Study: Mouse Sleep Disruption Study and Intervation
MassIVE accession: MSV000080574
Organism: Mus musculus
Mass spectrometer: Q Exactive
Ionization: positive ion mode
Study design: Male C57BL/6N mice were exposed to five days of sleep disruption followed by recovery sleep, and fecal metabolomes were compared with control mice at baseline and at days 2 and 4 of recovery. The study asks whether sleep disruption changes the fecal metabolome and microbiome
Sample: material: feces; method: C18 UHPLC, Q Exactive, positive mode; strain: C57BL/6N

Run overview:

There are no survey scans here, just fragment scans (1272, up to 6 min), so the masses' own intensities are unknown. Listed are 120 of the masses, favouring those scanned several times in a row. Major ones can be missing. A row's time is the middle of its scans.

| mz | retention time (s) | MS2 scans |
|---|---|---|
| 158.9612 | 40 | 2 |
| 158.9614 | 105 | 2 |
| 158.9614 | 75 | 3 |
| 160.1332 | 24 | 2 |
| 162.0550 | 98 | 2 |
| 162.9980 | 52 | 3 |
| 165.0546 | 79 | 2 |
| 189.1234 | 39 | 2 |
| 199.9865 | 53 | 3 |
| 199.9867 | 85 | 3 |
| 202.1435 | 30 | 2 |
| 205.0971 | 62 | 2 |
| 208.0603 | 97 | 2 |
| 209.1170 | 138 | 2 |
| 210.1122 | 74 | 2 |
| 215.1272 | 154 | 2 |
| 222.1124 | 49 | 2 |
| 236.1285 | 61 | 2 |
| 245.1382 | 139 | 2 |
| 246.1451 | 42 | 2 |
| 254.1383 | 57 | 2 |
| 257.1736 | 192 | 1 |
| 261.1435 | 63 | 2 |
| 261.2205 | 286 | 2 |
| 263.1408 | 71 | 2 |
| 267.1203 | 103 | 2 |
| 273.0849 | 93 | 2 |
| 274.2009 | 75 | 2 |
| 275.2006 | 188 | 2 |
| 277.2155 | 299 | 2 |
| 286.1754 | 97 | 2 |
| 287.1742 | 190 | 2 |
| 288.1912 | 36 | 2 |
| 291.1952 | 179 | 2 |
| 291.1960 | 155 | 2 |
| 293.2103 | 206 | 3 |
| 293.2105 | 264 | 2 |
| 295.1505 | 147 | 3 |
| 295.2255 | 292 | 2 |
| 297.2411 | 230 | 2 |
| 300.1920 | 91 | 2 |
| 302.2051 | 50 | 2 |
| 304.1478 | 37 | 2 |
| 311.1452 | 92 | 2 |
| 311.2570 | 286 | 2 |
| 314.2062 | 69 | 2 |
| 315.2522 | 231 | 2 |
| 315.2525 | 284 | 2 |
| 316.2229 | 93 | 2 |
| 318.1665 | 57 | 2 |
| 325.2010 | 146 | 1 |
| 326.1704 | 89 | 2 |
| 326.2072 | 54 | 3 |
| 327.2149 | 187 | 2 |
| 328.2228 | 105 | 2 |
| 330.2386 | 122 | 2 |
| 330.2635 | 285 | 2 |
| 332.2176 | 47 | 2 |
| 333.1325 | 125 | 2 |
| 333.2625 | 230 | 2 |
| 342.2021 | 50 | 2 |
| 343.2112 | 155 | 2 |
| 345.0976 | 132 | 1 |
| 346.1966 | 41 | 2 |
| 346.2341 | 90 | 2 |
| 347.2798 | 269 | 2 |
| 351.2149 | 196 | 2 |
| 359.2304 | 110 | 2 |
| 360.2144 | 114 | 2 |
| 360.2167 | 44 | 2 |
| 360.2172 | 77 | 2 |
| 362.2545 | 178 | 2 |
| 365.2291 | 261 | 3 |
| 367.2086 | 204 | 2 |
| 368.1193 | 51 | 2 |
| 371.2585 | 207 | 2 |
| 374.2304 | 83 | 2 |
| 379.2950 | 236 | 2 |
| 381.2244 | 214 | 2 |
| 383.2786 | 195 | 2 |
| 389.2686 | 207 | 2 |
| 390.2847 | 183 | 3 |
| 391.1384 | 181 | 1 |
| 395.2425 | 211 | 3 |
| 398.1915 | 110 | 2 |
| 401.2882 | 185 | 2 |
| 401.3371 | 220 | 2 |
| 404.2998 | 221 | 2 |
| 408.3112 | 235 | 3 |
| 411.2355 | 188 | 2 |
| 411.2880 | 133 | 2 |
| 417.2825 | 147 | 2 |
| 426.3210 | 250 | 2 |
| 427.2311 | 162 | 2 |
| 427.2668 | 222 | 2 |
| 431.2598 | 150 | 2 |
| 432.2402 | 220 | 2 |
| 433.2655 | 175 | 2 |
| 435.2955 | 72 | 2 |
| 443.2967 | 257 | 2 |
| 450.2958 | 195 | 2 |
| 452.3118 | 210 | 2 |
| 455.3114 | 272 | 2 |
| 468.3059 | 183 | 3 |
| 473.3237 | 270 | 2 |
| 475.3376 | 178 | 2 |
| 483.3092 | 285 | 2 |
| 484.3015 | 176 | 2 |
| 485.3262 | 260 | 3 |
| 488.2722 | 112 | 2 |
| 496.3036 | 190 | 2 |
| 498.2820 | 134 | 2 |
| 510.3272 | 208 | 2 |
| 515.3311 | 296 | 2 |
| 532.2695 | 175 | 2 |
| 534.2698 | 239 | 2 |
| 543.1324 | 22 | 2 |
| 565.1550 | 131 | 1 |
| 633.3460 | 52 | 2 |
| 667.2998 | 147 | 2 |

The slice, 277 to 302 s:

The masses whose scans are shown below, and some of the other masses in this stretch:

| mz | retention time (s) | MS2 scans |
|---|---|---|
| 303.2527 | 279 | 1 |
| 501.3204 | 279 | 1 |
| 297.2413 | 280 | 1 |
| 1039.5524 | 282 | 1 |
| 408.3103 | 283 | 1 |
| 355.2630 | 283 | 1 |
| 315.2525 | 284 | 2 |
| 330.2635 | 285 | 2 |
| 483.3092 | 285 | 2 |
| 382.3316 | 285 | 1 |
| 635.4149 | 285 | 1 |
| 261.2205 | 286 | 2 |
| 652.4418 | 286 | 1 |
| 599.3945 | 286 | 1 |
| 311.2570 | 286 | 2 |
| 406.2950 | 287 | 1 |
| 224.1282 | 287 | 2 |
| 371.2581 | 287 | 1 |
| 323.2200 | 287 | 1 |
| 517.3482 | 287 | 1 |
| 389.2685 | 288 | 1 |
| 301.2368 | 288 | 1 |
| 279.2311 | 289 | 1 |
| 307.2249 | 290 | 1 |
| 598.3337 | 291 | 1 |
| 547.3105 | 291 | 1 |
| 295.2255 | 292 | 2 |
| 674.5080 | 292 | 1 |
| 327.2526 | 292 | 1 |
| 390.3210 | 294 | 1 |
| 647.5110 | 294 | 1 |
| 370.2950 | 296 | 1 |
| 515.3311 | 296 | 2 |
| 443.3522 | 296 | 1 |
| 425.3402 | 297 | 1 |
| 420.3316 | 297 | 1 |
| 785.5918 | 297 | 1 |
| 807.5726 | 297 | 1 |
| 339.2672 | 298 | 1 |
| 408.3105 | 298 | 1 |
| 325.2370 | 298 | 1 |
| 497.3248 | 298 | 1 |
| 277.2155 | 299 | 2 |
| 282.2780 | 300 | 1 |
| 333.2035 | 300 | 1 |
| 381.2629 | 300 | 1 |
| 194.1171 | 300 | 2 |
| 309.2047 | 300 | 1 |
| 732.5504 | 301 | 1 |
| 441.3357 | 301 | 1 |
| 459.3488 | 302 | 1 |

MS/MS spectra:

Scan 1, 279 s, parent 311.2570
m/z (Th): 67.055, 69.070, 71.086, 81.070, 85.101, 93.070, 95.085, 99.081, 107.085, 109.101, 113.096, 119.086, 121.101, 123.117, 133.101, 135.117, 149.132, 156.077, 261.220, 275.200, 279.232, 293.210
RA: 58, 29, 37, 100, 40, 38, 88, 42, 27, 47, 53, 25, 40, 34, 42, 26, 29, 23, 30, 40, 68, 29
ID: Composition C19H35O3+; not identified further. (p = 1.00).
Fragment ions:
67.055: C5H7+
69.070: C5H9+
71.086: C5H11+
81.070: C6H9+
85.101: C6H13+
93.070: C7H9+
95.085: C7H11+
99.081: C6H11O+
107.085: C8H11+
109.101: C8H13+
113.096: C7H13O+
119.086: C9H11+
123.117: C9H15+
133.101: C10H13+
135.117: C10H15+
149.132: C11H17+
261.220: C18H29O+
279.232: C18H31O2+ loss of CH4O

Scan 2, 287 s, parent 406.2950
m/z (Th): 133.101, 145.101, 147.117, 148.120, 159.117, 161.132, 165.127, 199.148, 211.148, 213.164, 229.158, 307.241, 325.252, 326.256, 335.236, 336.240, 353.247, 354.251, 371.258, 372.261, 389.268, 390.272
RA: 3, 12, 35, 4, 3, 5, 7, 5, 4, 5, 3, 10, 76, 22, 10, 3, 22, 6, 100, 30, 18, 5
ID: Ion C24H40NO4+, likely [M+NH4]+ of C24H36O4; structure open. (p = 0.98). Class: Steroids and steroid derivatives.
Fragment ions:
145.101: C11H13+
147.117: C11H15+
161.132: C12H17+
165.127: C11H17O+
199.148: C15H19+
211.148: C16H19+
213.164: C16H21+
307.241: C23H31+
325.252: C23H33O+
335.236: C24H31O+
353.247: C24H33O2+ loss of 2 H2O + NH3
371.258: C24H35O3+ loss of H2O + NH3
389.268: C24H37O4+ loss of NH3
Candidates for C24H36O4 [M+NH4]+, with the chance of each:
3,12-Diketocholanic acid, CC(CCC(=O)O)C1CCC2C3CCC4CC(=O)CCC4(C)C3CC(=O)C12C (45%)
3,7-Diketocholanic acid, CC(CCC(=O)O)C1CCC2C3C(=O)CC4CC(=O)CCC4(C)C3CCC12C (7%)
none of these (48%)

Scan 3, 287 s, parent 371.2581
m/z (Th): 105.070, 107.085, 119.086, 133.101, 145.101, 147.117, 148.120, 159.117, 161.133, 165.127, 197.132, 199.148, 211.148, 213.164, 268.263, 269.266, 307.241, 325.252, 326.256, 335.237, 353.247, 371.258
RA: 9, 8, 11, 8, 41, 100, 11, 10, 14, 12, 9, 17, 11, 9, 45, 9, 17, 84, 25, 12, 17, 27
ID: Comes out with scan 2, and the two masses fit one molecule, C24H36O4, as [M+NH4]+ there and [M+H-H2O]+ here. So this ion is probably C24H35O3+.
Fragment ions:
105.070: C8H9+
107.085: C8H11+
119.086: C9H11+
133.101: C10H13+
145.101: C11H13+
147.117: C11H15+
159.117: C12H15+
161.133: C12H17+
165.127: C11H17O+
197.132: C15H17+
199.148: C15H19+
211.148: C16H19+
213.164: C16H21+
307.241: C23H31+ loss of CH2O2 + H2O
325.252: C23H33O+ loss of CH2O2
335.237: C24H31O+ loss of 2 H2O
353.247: C24H33O2+ loss of H2O
371.258: precursor
Candidates for C24H34O3 [M+H]+, with the chance of each:
CC(CCC(=O)O)C1CCC2C3C=CC4C=CCCC4(C)C3CC(=O)C12C (in silico) (10%)
3-Oxo-5beta-chola-8(14),11-dien-24-oic Acid, CC(CCC(=O)O)C1CCC2=C3CCC4CC(=O)CCC4(C)C3C=CC21C (4%)
none of these (86%)

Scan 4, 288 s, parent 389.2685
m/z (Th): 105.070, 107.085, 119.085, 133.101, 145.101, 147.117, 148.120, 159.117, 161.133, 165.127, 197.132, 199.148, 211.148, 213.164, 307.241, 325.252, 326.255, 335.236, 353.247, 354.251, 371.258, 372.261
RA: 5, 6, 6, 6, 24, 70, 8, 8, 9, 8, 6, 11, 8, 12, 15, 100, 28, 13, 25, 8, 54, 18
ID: Comes out with scan 2, and together they fit one molecule, C24H36O4, as [M+NH4]+ there and [M+H]+ here. The ion is then C24H37O4+.
Fragment ions:
105.070: C8H9+
107.085: C8H11+
119.085: C9H11+
133.101: C10H13+
145.101: C11H13+
147.117: C11H15+
159.117: C12H15+
161.133: C12H17+
165.127: C11H17O+
197.132: C15H17+
199.148: C15H19+
211.148: C16H19+
213.164: C16H21+
307.241: C23H31+
325.252: C23H33O+ loss of CH2O2 + H2O
335.236: C24H31O+ loss of 3 H2O
353.247: C24H33O2+ loss of 2 H2O
371.258: C24H35O3+ loss of H2O

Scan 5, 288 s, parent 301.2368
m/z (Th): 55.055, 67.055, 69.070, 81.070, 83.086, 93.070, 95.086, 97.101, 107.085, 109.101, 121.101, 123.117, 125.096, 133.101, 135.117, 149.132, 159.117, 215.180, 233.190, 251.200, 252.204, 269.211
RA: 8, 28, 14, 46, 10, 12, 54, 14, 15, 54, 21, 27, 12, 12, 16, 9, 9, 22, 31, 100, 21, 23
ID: Ion C17H33O4+, likely [M+H]+ of C17H32O4; structure open. (p = 0.99). Class: Fatty Acyls.
Fragment ions:
55.055: C4H7+
67.055: C5H7+
69.070: C5H9+
81.070: C6H9+
83.086: C6H11+
93.070: C7H9+
95.086: C7H11+
97.101: C7H13+
107.085: C8H11+
109.101: C8H13+
123.117: C9H15+
125.096: C8H13O+
133.101: C10H13+
135.117: C10H15+
149.132: C11H17+
159.117: C12H15+
215.180: C16H23+
233.190: C16H25O+
251.200: C16H27O2+
269.211: C16H29O3+ loss of CH4O
Candidates for C17H32O4 [M+H]+, with the chance of each:
methyl 16-hydroxy-9-oxohexadecanoate, COC(=O)CCCCCCCC(=O)CCCCCCCO (49%)
methyl 16-hydroxy-8-oxohexadecanoate, COC(=O)CCCCCCC(=O)CCCCCCCCO (5%)
none of these (46%)

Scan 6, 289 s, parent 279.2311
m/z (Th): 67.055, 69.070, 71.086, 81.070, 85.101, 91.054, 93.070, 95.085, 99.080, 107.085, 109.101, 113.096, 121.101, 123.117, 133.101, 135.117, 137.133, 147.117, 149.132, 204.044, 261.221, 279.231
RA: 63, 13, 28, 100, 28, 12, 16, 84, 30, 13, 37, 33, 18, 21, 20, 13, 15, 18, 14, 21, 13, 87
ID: Composition C18H31O2+; not identified further. (p = 1.00).
Fragment ions:
67.055: C5H7+
69.070: C5H9+
71.086: C5H11+
81.070: C6H9+
85.101: C6H13+
91.054: C7H7+
93.070: C7H9+
95.085: C7H11+
99.080: C6H11O+
107.085: C8H11+
109.101: C8H13+
113.096: C7H13O+
123.117: C9H15+
133.101: C10H13+
135.117: C10H15+
137.133: C10H17+
147.117: C11H15+
149.132: C11H17+
261.221: C18H29O+ loss of H2O
279.231: precursor

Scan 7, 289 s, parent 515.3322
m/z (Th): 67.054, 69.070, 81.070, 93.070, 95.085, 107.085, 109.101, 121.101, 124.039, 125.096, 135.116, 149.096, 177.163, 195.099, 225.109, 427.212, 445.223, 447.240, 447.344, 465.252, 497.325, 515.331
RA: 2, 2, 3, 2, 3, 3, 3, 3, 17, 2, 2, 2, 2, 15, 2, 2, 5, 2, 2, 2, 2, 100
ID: Low-mass fragments fit 135.116 C10H15+, 109.101 C8H13+, 107.085 C8H11+, 95.085 C7H11+, 93.070 C7H9+, 81.070 C6H9+, 69.070 C5H9+, 67.054 C5H7+. No confident formula. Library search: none.

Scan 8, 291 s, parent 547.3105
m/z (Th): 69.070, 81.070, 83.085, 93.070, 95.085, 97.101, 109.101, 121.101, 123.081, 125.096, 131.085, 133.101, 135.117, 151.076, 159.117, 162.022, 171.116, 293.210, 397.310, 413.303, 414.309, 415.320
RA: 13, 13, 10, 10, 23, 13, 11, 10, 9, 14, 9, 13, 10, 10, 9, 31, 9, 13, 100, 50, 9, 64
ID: Low-mass fragments fit 171.116 C13H15+, 159.117 C12H15+, 135.117 C10H15+, 133.101 C10H13+, 131.085 C10H11+, 123.081 C8H11O+, 109.101 C8H13+, 97.101 C7H13+, 95.085 C7H11+, 93.070 C7H9+, 83.085 C6H11+, 81.070 C6H9+, 69.070 C5H9+. No confident formula. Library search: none.

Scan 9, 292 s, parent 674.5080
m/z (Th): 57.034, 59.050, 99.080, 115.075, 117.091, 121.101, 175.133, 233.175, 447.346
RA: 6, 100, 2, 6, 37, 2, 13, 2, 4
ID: [M+NH4]+ of C33H68O12: PPG (11), CC(O)COC(C)COC(C)COC(C)COC(C)COC(C)COC(C)COC(C)COC(C)COC(C)COC(C)CO. (p = 0.93). Class: Organooxygen compounds.
Fragment ions:
57.034: C3H5O+
59.050: C3H7O+
115.075: C6H11O2+
117.091: C6H13O2+
175.133: C9H19O3+
Candidates for C33H68O12 [M+NH4]+, with the chance of each:
PPG (11), CC(O)COC(C)COC(C)COC(C)COC(C)COC(C)COC(C)COC(C)COC(C)COC(C)COC(C)CO (93%)
none of these (7%)

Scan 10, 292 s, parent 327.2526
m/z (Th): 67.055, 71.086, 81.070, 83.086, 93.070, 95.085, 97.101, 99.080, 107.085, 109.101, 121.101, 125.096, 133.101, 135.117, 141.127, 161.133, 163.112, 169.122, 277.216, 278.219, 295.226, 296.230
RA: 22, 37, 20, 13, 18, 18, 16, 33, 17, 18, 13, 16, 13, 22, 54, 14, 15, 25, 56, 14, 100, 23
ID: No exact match. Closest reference: FA 18:1;O methyl ester ([M+H-H2O]+ 295.2632), shifted by +31.9898 (+O2). That gives C19H35O4+. Treat the relationship as a lead only.
Fragment ions:
67.055: C5H7+
71.086: C5H11+
81.070: C6H9+
83.086: C6H11+
93.070: C7H9+
95.085: C7H11+
97.101: C7H13+
107.085: C8H11+
109.101: C8H13+
125.096: C8H13O+
133.101: C10H13+
135.117: C10H15+
161.133: C12H17+
169.122: C10H17O2+
277.216: C18H29O2+
295.226: C18H31O3+ loss of CH4O

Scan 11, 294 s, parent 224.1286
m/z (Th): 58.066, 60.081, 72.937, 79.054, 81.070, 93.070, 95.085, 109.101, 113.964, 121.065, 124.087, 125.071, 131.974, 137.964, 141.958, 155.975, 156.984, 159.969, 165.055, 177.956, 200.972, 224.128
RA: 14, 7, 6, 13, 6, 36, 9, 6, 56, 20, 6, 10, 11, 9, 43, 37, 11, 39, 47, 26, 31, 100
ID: Tentative composition C12H18NO3+. Much of the strong signal is not assigned to this ion.

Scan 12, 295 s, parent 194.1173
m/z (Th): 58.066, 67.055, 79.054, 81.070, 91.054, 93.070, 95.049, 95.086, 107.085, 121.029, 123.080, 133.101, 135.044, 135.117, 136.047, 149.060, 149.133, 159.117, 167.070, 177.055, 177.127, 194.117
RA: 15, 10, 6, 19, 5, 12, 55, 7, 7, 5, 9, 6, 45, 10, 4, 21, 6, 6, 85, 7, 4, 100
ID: Composition C11H16NO2+; not identified further. (p = 0.97).
Fragment ions:
58.066: C3H8N+
67.055: C5H7+
79.054: C6H7+
81.070: C6H9+
91.054: C7H7+
93.070: C7H9+
95.049: C6H7O+ loss of C5H9NO
95.086: C7H11+ loss of C4H5NO2
107.085: C8H11+ loss of C3H5NO2
121.029: C7H5O2+ loss of C4H11N
123.080: C8H11O+ loss of C3H5NO
133.101: C10H13+ loss of CH3NO2
135.044: C8H7O2+ loss of C3H9N
135.117: C10H15+ loss of CHNO2
149.060: C9H9O2+ loss of C2H7N
194.117: precursor

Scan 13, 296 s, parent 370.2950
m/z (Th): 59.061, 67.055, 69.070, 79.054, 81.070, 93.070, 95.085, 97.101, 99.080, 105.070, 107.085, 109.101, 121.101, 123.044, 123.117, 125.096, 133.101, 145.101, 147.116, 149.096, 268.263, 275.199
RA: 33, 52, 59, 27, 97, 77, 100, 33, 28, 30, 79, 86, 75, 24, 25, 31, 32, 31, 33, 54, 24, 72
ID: Composition C21H40NO4+; not identified further. (p = 1.00).
Fragment ions:
67.055: C5H7+
69.070: C5H9+
79.054: C6H7+
81.070: C6H9+
93.070: C7H9+
95.085: C7H11+
97.101: C7H13+
99.080: C6H11O+
105.070: C8H9+
107.085: C8H11+
109.101: C8H13+
123.044: C7H7O2+
123.117: C9H15+
125.096: C8H13O+
133.101: C10H13+
145.101: C11H13+
147.116: C11H15+
149.096: C10H13O+
268.263: C17H34NO+
275.199: C18H27O2+

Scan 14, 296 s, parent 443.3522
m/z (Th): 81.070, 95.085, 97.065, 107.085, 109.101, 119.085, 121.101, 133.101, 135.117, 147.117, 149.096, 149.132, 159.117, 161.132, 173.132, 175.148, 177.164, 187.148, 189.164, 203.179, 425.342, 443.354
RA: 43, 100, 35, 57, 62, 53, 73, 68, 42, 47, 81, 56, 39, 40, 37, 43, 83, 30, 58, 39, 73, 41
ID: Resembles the [M+H]+ spectrum of 22-Hydoxy-2-hopen-1-one (CC(C)(O)C1CCC2(C)C1CCC1(C)C2CCC2C3(C)C(=O)C=CC(C)(C)C3CCC21C, m/z 441.3727); the precursor differs by +O -CH2. Ion C29H47O3+, neutral C29H46O3. The scaffold is a hypothesis.
Fragment ions:
81.070: C6H9+
95.085: C7H11+
97.065: C6H9O+
107.085: C8H11+
109.101: C8H13+
119.085: C9H11+
133.101: C10H13+
135.117: C10H15+
147.117: C11H15+
149.096: C10H13O+
149.132: C11H17+
159.117: C12H15+
161.132: C12H17+
173.132: C13H17+
175.148: C13H19+
177.164: C13H21+
187.148: C14H19+
189.164: C14H21+
203.179: C15H23+
425.342: C29H45O2+ loss of H2O
443.354: precursor

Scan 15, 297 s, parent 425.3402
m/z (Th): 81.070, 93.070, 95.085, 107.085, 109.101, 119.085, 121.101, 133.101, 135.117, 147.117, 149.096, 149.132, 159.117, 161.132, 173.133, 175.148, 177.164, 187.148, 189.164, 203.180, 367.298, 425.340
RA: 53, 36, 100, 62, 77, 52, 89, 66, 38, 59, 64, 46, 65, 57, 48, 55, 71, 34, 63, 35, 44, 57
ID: Comes out with scan 14, and together they fit one molecule, C29H46O3, as [M+H]+ there and [M+H-H2O]+ here. The ion is then C29H45O2+.
Fragment ions:
81.070: C6H9+
93.070: C7H9+
95.085: C7H11+
107.085: C8H11+
109.101: C8H13+
119.085: C9H11+
133.101: C10H13+
135.117: C10H15+
147.117: C11H15+
149.096: C10H13O+
149.132: C11H17+
159.117: C12H15+
161.132: C12H17+
173.133: C13H17+
175.148: C13H19+
177.164: C13H21+
187.148: C14H19+
189.164: C14H21+
203.180: C15H23+
367.298: C26H39O+ loss of C3H6O
425.340: precursor

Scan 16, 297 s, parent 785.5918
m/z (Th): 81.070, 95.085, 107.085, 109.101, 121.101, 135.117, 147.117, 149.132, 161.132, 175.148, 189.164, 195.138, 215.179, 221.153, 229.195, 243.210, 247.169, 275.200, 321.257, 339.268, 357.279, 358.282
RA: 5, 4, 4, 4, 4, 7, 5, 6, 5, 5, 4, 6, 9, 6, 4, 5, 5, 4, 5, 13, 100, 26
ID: Composition C48H81O8+; not identified further. (p = 1.00).
Fragment ions:
81.070: C6H9+
95.085: C7H11+
135.117: C10H15+
147.117: C11H15+
149.132: C11H17+
161.132: C12H17+
175.148: C13H19+
189.164: C14H21+
195.138: C12H19O2+
215.179: C16H23+
221.153: C14H21O2+
229.195: C17H25+
243.210: C18H27+
247.169: C16H23O2+
321.257: C24H33+
339.268: C24H35O+
357.279: C24H37O2+

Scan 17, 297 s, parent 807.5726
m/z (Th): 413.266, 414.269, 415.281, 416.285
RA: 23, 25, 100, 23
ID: Composition C48H80NaO8+; not identified further. (p = 1.00) Class: Steroids and steroid derivatives.

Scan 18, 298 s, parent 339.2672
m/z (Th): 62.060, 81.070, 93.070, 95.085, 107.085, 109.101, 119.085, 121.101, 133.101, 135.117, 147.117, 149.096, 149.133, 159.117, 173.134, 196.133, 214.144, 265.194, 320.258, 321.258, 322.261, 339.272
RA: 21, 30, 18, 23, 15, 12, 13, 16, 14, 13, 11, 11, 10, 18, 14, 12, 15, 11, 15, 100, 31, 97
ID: Neutral losses: H2O to 321.258. Low-mass fragments fit 159.117 C12H15+, 149.133 C11H17+, 147.117 C11H15+, 135.117 C10H15+, 133.101 C10H13+, 119.085 C9H11+, 109.101 C8H13+, 107.085 C8H11+, 95.085 C7H11+, 93.070 C7H9+, 81.070 C6H9+, 62.060 C2H8NO+. No confident formula. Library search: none.

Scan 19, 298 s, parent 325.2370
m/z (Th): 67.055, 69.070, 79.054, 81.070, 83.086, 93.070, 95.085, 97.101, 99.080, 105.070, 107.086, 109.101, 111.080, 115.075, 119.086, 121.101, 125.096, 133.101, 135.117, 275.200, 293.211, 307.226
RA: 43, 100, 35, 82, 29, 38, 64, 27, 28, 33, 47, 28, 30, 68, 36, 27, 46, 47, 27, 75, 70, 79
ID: Composition C19H33O4+; not identified further. (p = 1.00).
Fragment ions:
67.055: C5H7+
69.070: C5H9+
79.054: C6H7+
81.070: C6H9+
83.086: C6H11+
93.070: C7H9+
95.085: C7H11+
97.101: C7H13+
99.080: C6H11O+
105.070: C8H9+
107.086: C8H11+
109.101: C8H13+
111.080: C7H11O+
115.075: C6H11O2+
119.086: C9H11+
125.096: C8H13O+
133.101: C10H13+
135.117: C10H15+
275.200: C18H27O2+
293.211: C18H29O3+ loss of CH4O
307.226: C19H31O3+ loss of H2O

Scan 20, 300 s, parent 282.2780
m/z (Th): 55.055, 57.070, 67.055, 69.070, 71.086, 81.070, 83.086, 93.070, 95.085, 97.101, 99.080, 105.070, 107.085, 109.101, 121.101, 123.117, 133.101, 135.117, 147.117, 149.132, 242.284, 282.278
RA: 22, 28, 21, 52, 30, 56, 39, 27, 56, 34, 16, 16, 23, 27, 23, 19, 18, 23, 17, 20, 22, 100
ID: Composition C18H36NO+; not identified further. (p = 1.00).
Fragment ions:
55.055: C4H7+
57.070: C4H9+
67.055: C5H7+
69.070: C5H9+
71.086: C5H11+
81.070: C6H9+
83.086: C6H11+
93.070: C7H9+
95.085: C7H11+
97.101: C7H13+
99.080: C6H11O+
105.070: C8H9+
107.085: C8H11+
109.101: C8H13+
123.117: C9H15+
133.101: C10H13+
135.117: C10H15+
147.117: C11H15+
149.132: C11H17+
282.278: precursor

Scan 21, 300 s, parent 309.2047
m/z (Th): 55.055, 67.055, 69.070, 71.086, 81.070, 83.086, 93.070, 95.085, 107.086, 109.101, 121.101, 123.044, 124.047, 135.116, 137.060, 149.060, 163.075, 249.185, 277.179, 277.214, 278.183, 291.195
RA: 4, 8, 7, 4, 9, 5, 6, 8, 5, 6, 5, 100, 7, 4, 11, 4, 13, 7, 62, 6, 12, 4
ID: Ion C18H29O4+, likely [M+H]+ of C18H28O4; structure open. (p = 0.97).
Fragment ions:
67.055: C5H7+
69.070: C5H9+
71.086: C5H11+
81.070: C6H9+
83.086: C6H11+
93.070: C7H9+
95.085: C7H11+
107.086: C8H11+
109.101: C8H13+
123.044: C7H7O2+
135.116: C10H15+
137.060: C8H9O2+
149.060: C9H9O2+
163.075: C10H11O2+
249.185: C16H25O2+ loss of C2H4O2
277.179: C17H25O3+ loss of CH4O
291.195: C18H27O3+ loss of H2O
Candidates for C18H28O4 [M+H]+, with the chance of each:
COC(=O)CCCCCCCCCCc1cc(O)cc(O)c1 (in silico) (16%)
none of these (84%)

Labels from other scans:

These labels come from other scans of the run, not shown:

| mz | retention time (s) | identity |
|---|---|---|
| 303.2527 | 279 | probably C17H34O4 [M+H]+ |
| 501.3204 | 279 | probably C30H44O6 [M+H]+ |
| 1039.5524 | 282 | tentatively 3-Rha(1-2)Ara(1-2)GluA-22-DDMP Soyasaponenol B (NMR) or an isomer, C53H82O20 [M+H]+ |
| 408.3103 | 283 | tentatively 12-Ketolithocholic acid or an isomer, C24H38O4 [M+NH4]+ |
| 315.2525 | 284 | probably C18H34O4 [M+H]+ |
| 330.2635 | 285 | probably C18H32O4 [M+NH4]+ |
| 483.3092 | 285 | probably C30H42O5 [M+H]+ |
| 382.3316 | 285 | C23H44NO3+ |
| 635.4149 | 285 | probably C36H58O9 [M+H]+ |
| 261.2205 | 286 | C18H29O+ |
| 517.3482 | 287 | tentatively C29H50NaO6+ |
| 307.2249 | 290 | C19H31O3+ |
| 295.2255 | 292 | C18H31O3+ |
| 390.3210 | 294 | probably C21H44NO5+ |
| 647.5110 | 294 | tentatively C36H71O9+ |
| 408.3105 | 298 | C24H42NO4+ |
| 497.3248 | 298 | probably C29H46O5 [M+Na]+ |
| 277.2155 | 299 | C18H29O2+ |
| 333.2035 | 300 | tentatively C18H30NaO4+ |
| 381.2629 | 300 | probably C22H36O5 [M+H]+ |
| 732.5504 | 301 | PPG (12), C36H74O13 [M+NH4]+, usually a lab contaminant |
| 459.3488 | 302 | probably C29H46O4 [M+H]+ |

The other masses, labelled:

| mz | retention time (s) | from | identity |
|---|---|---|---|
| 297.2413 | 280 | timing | probably [M+H-H2O]+ of the molecule that gives 315.2525 (C18H34O4) |
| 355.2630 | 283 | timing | probably [M+H-2H2O]+ of the molecule that gives 408.3103 (tentatively 12-Ketolithocholic acid or an isomer) |
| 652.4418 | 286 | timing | probably [M+NH4]+ of the molecule that gives 635.4149 (C36H58O9) |
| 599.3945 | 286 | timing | probably [M+H-2H2O]+ of the molecule that gives 635.4149 (C36H58O9) |
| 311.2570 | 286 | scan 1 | C19H35O3+ |
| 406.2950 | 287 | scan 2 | probably C24H36O4 [M+NH4]+ |
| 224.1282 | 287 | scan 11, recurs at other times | tentatively C12H18NO3+ (the spectrum may be mixed) (perhaps background, or a peak's tail) |
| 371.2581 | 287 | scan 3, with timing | probably [M+H-H2O]+ of the molecule that gives 406.2950 (C24H36O4) |
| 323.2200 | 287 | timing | probably [M+Na]+ of the molecule that gives 301.2368 (C17H32O4) |
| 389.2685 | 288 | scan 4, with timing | probably [M+H]+ of the molecule that gives 406.2950 (C24H36O4) |
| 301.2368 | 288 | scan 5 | probably C17H32O4 [M+H]+ |
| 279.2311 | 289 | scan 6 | C18H31O2+ |
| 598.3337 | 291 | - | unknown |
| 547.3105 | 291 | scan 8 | unknown |
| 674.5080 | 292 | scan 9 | PPG (11), C33H68O12 [M+NH4]+, usually a lab contaminant |
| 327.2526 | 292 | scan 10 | C19H35O4+ |
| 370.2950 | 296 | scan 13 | C21H40NO4+ |
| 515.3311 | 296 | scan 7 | unknown |
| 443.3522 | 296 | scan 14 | probably C29H46O3 [M+H]+ |
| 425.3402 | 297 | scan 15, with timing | probably [M+H-H2O]+ of the molecule that gives 443.3522 (C29H46O3) |
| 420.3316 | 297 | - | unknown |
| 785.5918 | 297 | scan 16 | C48H81O8+ |
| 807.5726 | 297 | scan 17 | C48H80NaO8+ |
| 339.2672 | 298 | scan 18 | unknown |
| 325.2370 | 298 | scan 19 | C19H33O4+ |
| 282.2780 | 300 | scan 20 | C18H36NO+ |
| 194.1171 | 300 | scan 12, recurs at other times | C11H16NO2+ (perhaps background, or a peak's tail) |
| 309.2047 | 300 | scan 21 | probably C18H28O4 [M+H]+ |
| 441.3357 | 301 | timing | probably [M+H-H2O]+ of the molecule that gives 459.3488 (C29H46O4) |

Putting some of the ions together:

- At 283 s, 2 masses probably come from one molecule, tentatively 12-Ketolithocholic acid or an isomer (C24H38O4): 408.3103 [M+NH4]+ and 355.2630 [M+H-2H2O]+.
- At 284 s, 2 masses probably come from one molecule, C18H34O4: 315.2525 [M+H]+ and 297.2413 [M+H-H2O]+.
- At 285 s, 3 masses probably come from one molecule, C36H58O9: 635.4149 [M+H]+, 652.4418 [M+NH4]+ and 599.3945 [M+H-2H2O]+.
- At 287 s, 3 masses probably come from one molecule, C24H36O4: 406.2950 [M+NH4]+, 389.2685 [M+H]+ and 371.2581 [M+H-H2O]+.
- At 288 s, 2 masses probably come from one molecule, C17H32O4: 301.2368 [M+H]+ and 323.2200 [M+Na]+.
- At 296 s, 2 masses probably come from one molecule, C29H46O3: 443.3522 [M+H]+ and 425.3402 [M+H-H2O]+.
- At 302 s, 2 masses probably come from one molecule, C29H46O4: 459.3488 [M+H]+ and 441.3357 [M+H-H2O]+.